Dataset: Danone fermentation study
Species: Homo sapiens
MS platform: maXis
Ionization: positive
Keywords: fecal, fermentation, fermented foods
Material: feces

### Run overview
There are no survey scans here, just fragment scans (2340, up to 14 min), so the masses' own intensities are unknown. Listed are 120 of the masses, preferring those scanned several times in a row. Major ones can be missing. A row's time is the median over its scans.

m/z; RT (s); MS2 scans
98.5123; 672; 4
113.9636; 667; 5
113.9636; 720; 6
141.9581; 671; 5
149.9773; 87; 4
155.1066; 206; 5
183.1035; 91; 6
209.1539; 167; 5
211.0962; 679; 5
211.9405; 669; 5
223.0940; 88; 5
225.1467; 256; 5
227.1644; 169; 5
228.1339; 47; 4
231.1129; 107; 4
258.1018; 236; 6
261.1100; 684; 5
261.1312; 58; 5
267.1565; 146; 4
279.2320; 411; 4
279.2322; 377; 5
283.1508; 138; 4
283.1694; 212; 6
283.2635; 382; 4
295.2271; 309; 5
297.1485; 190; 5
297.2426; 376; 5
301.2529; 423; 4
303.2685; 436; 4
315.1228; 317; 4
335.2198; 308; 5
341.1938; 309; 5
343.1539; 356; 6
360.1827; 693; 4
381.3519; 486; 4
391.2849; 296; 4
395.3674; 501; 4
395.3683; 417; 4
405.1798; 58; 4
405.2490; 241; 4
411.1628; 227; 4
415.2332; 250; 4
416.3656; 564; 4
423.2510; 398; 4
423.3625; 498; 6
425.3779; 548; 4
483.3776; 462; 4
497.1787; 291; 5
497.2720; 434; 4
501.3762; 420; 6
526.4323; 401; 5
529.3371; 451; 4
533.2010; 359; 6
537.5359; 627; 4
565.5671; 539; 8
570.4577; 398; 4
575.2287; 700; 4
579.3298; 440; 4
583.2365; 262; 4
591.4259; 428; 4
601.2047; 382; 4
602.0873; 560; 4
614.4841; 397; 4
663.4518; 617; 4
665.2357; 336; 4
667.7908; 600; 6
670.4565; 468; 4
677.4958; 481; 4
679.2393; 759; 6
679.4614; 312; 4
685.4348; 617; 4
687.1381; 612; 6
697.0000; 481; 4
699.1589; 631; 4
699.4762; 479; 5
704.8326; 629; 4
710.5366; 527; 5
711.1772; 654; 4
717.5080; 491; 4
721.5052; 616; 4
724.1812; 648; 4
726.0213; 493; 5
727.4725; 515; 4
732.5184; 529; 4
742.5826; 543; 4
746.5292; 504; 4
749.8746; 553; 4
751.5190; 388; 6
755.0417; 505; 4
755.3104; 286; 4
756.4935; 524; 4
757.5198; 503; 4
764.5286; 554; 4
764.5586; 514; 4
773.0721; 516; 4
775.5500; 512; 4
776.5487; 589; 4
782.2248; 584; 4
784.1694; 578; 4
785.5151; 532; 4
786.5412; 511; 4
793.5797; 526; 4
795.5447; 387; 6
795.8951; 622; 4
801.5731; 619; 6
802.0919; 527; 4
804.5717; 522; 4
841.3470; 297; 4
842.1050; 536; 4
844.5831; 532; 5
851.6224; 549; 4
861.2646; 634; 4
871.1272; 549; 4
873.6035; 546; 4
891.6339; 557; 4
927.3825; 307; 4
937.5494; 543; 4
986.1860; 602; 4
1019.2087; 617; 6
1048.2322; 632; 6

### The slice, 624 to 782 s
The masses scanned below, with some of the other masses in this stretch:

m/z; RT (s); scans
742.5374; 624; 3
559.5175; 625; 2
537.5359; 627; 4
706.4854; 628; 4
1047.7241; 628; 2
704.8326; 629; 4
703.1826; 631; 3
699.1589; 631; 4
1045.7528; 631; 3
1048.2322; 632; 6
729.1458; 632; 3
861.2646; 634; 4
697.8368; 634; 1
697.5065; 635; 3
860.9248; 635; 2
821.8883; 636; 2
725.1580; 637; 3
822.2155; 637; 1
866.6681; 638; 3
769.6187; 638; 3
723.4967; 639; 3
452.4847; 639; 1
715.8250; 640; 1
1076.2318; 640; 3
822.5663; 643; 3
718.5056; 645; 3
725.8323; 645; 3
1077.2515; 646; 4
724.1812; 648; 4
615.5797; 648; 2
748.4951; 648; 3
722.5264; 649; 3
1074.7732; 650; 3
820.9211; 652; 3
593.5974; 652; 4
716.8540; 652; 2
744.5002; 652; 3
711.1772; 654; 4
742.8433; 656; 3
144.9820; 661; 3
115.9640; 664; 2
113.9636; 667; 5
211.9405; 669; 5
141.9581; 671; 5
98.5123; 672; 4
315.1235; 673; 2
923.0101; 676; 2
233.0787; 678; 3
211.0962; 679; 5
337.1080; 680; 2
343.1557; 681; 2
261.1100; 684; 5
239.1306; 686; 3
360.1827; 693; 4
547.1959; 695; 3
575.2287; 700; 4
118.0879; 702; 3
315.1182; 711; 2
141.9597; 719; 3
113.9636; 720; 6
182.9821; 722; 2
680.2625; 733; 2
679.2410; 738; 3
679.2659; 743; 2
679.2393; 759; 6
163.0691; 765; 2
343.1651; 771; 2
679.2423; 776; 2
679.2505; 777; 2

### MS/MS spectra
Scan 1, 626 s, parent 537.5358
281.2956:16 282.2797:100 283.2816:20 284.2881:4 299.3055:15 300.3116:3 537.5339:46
Tentatively N-[2-(hexadecanoylamino)ethyl]hexadecanamide, CCCCCCCCCCCCCCCC(=O)NCCNC(=O)CCCCCCCCCCCCCCC or a related isomer (C34H68N2O2, [M+H]+). A better scan would help confirm this.
Peak assignments: 281.2956: C18H37N2+ | 282.2797: C18H36NO+ | 299.3055: C18H39N2O+ | 537.5339: C34H69N2O2+ (precursor)

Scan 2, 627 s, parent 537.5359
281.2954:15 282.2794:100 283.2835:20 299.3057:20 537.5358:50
Tentatively N-[2-(hexadecanoylamino)ethyl]hexadecanamide, CCCCCCCCCCCCCCCC(=O)NCCNC(=O)CCCCCCCCCCCCCCC or a related isomer (C34H68N2O2, [M+H]+).
Peak assignments: 281.2954: C18H37N2+ | 282.2794: C18H36NO+ | 299.3057: C18H39N2O+ | 537.5358: C34H69N2O2+ (precursor)

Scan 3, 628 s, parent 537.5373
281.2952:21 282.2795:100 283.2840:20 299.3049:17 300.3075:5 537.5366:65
Tentatively N-[2-(hexadecanoylamino)ethyl]hexadecanamide, CCCCCCCCCCCCCCCC(=O)NCCNC(=O)CCCCCCCCCCCCCCC or a related isomer (C34H68N2O2, [M+H]+).
Peak assignments: 281.2952: C18H37N2+ | 282.2795: C18H36NO+ | 299.3049: C18H39N2O+ | 537.5366: C34H69N2O2+ (precursor)

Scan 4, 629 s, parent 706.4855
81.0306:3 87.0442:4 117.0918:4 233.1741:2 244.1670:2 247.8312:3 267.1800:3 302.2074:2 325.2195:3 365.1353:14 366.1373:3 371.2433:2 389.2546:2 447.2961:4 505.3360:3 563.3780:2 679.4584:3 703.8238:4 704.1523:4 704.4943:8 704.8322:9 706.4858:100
Fragments with one fitting formula: 117.0918 C6H13O2+, 87.0442 C4H7O2+. Formula: undetermined. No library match.

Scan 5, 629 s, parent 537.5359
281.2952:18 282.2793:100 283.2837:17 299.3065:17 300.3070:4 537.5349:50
Tentatively N-[2-(hexadecanoylamino)ethyl]hexadecanamide, CCCCCCCCCCCCCCCC(=O)NCCNC(=O)CCCCCCCCCCCCCCC or a related isomer (C34H68N2O2, [M+H]+). Likely class: Fatty Acyls.
Peak assignments: 281.2952: C18H37N2+ | 282.2793: C18H36NO+ | 299.3065: C18H39N2O+ | 537.5349: C34H69N2O2+ (precursor)

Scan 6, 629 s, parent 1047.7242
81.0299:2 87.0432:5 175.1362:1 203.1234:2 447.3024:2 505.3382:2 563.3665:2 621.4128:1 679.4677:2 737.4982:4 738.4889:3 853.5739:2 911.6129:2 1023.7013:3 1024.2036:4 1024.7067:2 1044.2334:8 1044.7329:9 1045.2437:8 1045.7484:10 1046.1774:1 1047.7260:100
Fragments with one fitting formula: 87.0432 C4H7O2+. Formula: undetermined. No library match.

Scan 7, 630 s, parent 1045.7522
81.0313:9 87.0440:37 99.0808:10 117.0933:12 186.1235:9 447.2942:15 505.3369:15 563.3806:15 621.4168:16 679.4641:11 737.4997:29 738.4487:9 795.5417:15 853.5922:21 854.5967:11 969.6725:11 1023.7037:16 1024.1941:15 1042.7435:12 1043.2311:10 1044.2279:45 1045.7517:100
Fragments with one fitting formula: 99.0808 C6H11O+, 87.0440 C4H7O2+. Formula: undetermined. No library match.

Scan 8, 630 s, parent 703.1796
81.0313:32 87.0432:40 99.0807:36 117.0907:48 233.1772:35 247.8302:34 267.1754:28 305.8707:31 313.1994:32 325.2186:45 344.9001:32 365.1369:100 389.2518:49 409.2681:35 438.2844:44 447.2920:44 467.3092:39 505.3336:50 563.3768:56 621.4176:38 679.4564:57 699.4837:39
Fragments with one fitting formula: 99.0807 C6H11O+, 87.0432 C4H7O2+. Formula: undetermined. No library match.

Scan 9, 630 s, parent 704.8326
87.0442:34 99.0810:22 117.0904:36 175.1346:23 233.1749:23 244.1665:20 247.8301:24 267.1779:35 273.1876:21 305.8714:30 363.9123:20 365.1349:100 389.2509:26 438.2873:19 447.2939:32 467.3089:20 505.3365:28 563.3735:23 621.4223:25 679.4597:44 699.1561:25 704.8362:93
Fragments with one fitting formula: 99.0810 C6H11O+, 87.0442 C4H7O2+. Formula: undetermined. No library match.

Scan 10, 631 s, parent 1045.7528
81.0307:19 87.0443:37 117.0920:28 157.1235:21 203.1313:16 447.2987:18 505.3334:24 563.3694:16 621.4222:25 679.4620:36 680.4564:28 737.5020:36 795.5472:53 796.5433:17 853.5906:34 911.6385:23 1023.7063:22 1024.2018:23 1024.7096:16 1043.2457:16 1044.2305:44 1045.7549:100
Fragments with one fitting formula: 87.0443 C4H7O2+. Formula: undetermined. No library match.

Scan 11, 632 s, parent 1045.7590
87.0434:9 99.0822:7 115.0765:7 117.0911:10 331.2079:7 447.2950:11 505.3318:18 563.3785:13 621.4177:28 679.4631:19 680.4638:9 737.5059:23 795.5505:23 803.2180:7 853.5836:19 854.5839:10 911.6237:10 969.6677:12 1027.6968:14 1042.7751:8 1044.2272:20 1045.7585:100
Fragments with one fitting formula: 117.0911 C6H13O2+, 87.0434 C4H7O2+. Formula: undetermined. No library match.

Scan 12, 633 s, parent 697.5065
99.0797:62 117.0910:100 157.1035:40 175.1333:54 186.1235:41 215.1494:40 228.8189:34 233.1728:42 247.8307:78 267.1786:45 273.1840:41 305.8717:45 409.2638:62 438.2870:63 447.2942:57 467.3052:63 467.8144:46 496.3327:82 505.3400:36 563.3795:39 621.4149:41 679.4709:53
Fragments with one fitting formula: 117.0910 C6H13O2+. Formula: undetermined. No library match.

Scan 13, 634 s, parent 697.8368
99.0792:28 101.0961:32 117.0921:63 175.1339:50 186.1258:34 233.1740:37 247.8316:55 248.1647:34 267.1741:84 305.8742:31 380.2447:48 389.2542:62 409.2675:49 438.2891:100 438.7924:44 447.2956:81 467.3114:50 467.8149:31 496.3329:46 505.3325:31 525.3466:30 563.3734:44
Fragments with one fitting formula: 101.0961 C6H13O+. Formula: undetermined. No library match.

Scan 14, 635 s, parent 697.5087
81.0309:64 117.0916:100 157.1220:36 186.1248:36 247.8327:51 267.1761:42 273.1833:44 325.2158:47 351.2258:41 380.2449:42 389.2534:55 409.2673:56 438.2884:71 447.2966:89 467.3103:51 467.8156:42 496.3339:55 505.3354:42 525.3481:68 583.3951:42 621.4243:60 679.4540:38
Fragments with one fitting formula: 117.0916 C6H13O2+. Formula: undetermined. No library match.

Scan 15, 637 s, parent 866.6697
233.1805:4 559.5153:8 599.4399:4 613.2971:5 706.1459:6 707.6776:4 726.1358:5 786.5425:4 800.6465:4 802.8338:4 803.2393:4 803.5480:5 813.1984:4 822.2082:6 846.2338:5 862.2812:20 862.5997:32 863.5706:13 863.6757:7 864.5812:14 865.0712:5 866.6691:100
Tentative composition C48H93NNaO10+. This ion alone may not settle the call.

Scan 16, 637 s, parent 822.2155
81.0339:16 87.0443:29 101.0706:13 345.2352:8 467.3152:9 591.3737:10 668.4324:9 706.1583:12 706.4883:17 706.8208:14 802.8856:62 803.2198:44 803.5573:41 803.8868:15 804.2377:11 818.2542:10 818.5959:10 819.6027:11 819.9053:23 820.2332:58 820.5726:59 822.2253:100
Fragments with one fitting formula: 101.0706 C4H9N2O+, 87.0443 C4H7O2+, 81.0339 C5H5O+. Formula: undetermined. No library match.

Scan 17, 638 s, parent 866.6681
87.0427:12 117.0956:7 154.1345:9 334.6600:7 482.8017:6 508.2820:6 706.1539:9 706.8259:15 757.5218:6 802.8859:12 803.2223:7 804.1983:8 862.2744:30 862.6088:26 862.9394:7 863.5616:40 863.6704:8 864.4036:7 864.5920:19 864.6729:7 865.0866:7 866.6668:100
Tentative composition C48H93NNaO10+. This ion alone may not settle the call. Much of the strong signal is not assigned to this ion.

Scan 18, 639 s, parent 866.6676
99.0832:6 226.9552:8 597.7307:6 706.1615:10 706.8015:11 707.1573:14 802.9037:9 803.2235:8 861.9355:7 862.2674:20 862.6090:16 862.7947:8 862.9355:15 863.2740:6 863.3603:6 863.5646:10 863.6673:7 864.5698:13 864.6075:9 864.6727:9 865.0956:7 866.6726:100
Tentative composition C48H93NNaO10+. This ion alone may not settle the call.

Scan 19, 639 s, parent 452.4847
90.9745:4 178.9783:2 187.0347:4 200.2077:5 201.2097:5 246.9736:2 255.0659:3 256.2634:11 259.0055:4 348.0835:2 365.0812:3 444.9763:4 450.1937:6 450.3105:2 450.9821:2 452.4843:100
Tentative composition C30H62NO+. A better scan would help confirm this.

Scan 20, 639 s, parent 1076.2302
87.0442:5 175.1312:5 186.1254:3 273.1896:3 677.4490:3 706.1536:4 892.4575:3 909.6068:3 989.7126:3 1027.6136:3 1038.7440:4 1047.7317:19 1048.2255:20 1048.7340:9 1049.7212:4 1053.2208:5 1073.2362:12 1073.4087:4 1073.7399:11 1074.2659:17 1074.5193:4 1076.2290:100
Fragments with one fitting formula: 87.0442 C4H7O2+. Formula: undetermined. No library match.

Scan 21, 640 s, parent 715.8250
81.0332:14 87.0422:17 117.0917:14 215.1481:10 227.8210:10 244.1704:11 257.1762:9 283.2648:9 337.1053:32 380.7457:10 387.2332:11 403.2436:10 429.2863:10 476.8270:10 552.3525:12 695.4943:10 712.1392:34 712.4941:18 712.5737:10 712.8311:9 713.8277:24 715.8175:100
Fragments with one fitting formula: 117.0917 C6H13O2+. Formula: undetermined. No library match.

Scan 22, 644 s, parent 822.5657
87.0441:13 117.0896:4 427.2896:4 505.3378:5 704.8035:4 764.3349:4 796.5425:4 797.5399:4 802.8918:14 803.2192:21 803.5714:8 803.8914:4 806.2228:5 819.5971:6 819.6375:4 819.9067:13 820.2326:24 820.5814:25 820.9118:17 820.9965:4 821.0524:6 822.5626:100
Fragments with one fitting formula: 87.0441 C4H7O2+. Formula: undetermined. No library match.

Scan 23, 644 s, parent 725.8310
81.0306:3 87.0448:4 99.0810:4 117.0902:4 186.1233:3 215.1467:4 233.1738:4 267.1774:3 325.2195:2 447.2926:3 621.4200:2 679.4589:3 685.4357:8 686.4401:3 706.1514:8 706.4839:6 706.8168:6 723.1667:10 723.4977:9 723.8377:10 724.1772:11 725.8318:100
Fragments with one fitting formula: 99.0810 C6H11O+, 87.0448 C4H7O2+. Formula: undetermined. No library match.

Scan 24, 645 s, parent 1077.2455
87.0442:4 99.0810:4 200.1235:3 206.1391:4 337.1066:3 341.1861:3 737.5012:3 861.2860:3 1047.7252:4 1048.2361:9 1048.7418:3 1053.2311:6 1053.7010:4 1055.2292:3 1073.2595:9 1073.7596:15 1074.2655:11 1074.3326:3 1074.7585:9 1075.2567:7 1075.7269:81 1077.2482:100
Fragments with one fitting formula: 99.0810 C6H11O+, 87.0442 C4H7O2+. Formula: undetermined. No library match.

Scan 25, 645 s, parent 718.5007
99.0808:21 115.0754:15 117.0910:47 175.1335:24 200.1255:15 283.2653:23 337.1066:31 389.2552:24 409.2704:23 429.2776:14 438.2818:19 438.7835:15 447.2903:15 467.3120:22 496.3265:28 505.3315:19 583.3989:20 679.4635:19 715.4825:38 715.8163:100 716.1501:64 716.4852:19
Tentative composition C38H73NO9P+.

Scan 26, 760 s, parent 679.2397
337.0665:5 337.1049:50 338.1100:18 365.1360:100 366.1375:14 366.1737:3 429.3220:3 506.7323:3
Tentative composition C35H35N8O5S+. A better scan would help confirm this.
Possible structures for C35H34N8O5S [M+H]+ (probability): [C-]#[N+]C(=Cc1cc2c(s1)-c1ccc(N(C)CCOC(=O)NCc3ccc(COc4nc(N)nc5nc[nH]c45)cc3)cc1C2(C)C)C(=O)OC 19% | COC(=O)C(C#N)=Cc1cc2c(s1)-c1ccc(N(C)CCOC(=O)NCc3ccc(COc4nc(N)nc5nc[nH]c45)cc3)cc1C2(C)C 7% | not listed 74%

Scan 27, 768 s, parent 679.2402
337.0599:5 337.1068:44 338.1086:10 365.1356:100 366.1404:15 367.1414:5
Tentative composition C35H35N8O5S+. A better scan would help confirm this.
Possible structures for C35H34N8O5S [M+H]+ (probability): [C-]#[N+]C(=Cc1cc2c(s1)-c1ccc(N(C)CCOC(=O)NCc3ccc(COc4nc(N)nc5nc[nH]c45)cc3)cc1C2(C)C)C(=O)OC 19% | COC(=O)C(C#N)=Cc1cc2c(s1)-c1ccc(N(C)CCOC(=O)NCc3ccc(COc4nc(N)nc5nc[nH]c45)cc3)cc1C2(C)C 11% | not listed 70%

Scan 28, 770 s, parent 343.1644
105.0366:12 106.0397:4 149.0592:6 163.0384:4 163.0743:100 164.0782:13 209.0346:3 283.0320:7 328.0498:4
Ranked ion formulas (unconfirmed): C19H23N2O4+, score 0.49. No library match.

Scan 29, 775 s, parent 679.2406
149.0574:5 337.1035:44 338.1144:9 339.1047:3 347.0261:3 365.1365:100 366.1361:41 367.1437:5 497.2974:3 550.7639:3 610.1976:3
Tentative composition C35H35N8O5S+. A better scan would help confirm this.
Possible structures for C35H34N8O5S [M+H]+ (probability): [C-]#[N+]C(=Cc1cc2c(s1)-c1ccc(N(C)CCOC(=O)NCc3ccc(COc4nc(N)nc5nc[nH]c45)cc3)cc1C2(C)C)C(=O)OC 17% | COC(=O)C(C#N)=Cc1cc2c(s1)-c1ccc(N(C)CCOC(=O)NCc3ccc(COc4nc(N)nc5nc[nH]c45)cc3)cc1C2(C)C 6% | not listed 77%

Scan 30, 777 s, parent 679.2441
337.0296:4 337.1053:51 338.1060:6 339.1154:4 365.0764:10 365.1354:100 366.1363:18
Ion C35H35N8O5S+, likely [M+H]+ of C35H34N8O5S; structure open. A better scan would help confirm this.
Possible structures for C35H34N8O5S [M+H]+ (probability): [C-]#[N+]C(=Cc1cc2c(s1)-c1ccc(N(C)CCOC(=O)NCc3ccc(COc4nc(N)nc5nc[nH]c45)cc3)cc1C2(C)C)C(=O)OC 22% | COC(=O)C(C#N)=Cc1cc2c(s1)-c1ccc(N(C)CCOC(=O)NCc3ccc(COc4nc(N)nc5nc[nH]c45)cc3)cc1C2(C)C 11% | not listed 67%

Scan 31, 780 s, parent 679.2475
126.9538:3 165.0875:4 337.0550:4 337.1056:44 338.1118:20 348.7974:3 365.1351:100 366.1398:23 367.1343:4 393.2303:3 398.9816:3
Tentative composition C35H35N8O5S+. A better scan would help confirm this.
Possible structures for C35H34N8O5S [M+H]+ (probability): [C-]#[N+]C(=Cc1cc2c(s1)-c1ccc(N(C)CCOC(=O)NCc3ccc(COc4nc(N)nc5nc[nH]c45)cc3)cc1C2(C)C)C(=O)OC 13% | COC(=O)C(C#N)=Cc1cc2c(s1)-c1ccc(N(C)CCOC(=O)NCc3ccc(COc4nc(N)nc5nc[nH]c45)cc3)cc1C2(C)C 7% | not listed 80%

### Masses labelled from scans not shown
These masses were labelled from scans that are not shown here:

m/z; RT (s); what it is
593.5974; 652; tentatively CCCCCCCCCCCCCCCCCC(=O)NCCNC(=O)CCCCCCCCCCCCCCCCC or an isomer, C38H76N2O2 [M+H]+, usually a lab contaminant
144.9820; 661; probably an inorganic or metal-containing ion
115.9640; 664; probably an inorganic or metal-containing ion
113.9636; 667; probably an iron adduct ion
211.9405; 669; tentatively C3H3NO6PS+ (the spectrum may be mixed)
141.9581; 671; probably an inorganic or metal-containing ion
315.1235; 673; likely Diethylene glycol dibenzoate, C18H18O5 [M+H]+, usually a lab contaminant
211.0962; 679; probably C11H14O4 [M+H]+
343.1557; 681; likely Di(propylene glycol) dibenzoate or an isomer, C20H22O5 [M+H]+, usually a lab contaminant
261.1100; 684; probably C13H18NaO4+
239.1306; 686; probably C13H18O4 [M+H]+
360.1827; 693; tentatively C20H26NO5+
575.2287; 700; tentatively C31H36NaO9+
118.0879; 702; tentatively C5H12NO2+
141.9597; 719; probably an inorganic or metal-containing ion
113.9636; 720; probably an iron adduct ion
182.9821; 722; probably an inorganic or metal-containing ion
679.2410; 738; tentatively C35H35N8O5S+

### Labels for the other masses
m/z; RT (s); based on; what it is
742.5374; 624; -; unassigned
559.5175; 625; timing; probably [M+Na]+ of the molecule that gives 537.5359 (tentatively N-[2-(hexadecanoylamino)ethyl]hexadecanamide or an isomer), usually a lab contaminant
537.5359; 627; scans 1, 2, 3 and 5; tentatively N-[2-(hexadecanoylamino)ethyl]hexadecanamide or an isomer, C34H68N2O2 [M+H]+, usually a lab contaminant
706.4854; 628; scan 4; unassigned
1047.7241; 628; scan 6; unassigned
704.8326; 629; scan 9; unassigned
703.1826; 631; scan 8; unassigned
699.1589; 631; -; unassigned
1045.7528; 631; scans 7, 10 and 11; unassigned
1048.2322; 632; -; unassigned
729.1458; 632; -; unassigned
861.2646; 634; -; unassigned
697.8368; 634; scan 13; unassigned
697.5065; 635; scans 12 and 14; unassigned
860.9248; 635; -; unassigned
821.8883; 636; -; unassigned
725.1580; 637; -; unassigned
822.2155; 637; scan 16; unassigned
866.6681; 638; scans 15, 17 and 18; tentatively C48H93NNaO10+
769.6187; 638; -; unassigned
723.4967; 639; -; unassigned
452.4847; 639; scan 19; tentatively C30H62NO+
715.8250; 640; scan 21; unassigned
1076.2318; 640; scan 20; unassigned
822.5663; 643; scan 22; unassigned
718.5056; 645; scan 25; tentatively C38H73NO9P+
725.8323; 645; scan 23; unassigned
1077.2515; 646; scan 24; unassigned
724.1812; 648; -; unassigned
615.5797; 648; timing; probably [M+Na]+ of the molecule that gives 593.5974 (C38H76N2O2), usually a lab contaminant
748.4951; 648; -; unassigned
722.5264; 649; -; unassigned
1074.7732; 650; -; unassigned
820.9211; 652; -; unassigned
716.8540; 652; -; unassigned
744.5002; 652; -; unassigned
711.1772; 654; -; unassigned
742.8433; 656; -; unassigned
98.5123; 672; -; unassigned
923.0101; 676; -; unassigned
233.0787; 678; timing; probably [M+Na]+ of the molecule that gives 211.0962 (C11H14O4)
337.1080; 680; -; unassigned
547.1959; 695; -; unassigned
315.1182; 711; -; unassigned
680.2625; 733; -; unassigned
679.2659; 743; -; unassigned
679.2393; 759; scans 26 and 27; tentatively C35H35N8O5S+
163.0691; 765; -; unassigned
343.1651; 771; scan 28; unassigned
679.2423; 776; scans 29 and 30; probably C35H34N8O5S [M+H]+
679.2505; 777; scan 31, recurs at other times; tentatively C35H35N8O5S+ (perhaps background, or a peak's tail)

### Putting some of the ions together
- At 627 s, 2 masses probably come from one molecule, tentatively N-[2-(hexadecanoylamino)ethyl]hexadecanamide or an isomer (C34H68N2O2), usually a lab contaminant: 537.5359 [M+H]+ and 559.5175 [M+Na]+.
- At 652 s, 2 masses probably come from one molecule, tentatively CCCCCCCCCCCCCCCCCC(=O)NCCNC(=O)CCCCCCCCCCCCCCCCC or an isomer (C38H76N2O2), usually a lab contaminant: 593.5974 [M+H]+ and 615.5797 [M+Na]+.
- At 679 s, 2 masses probably come from one molecule, C11H14O4: 211.0962 [M+H]+ and 233.0787 [M+Na]+.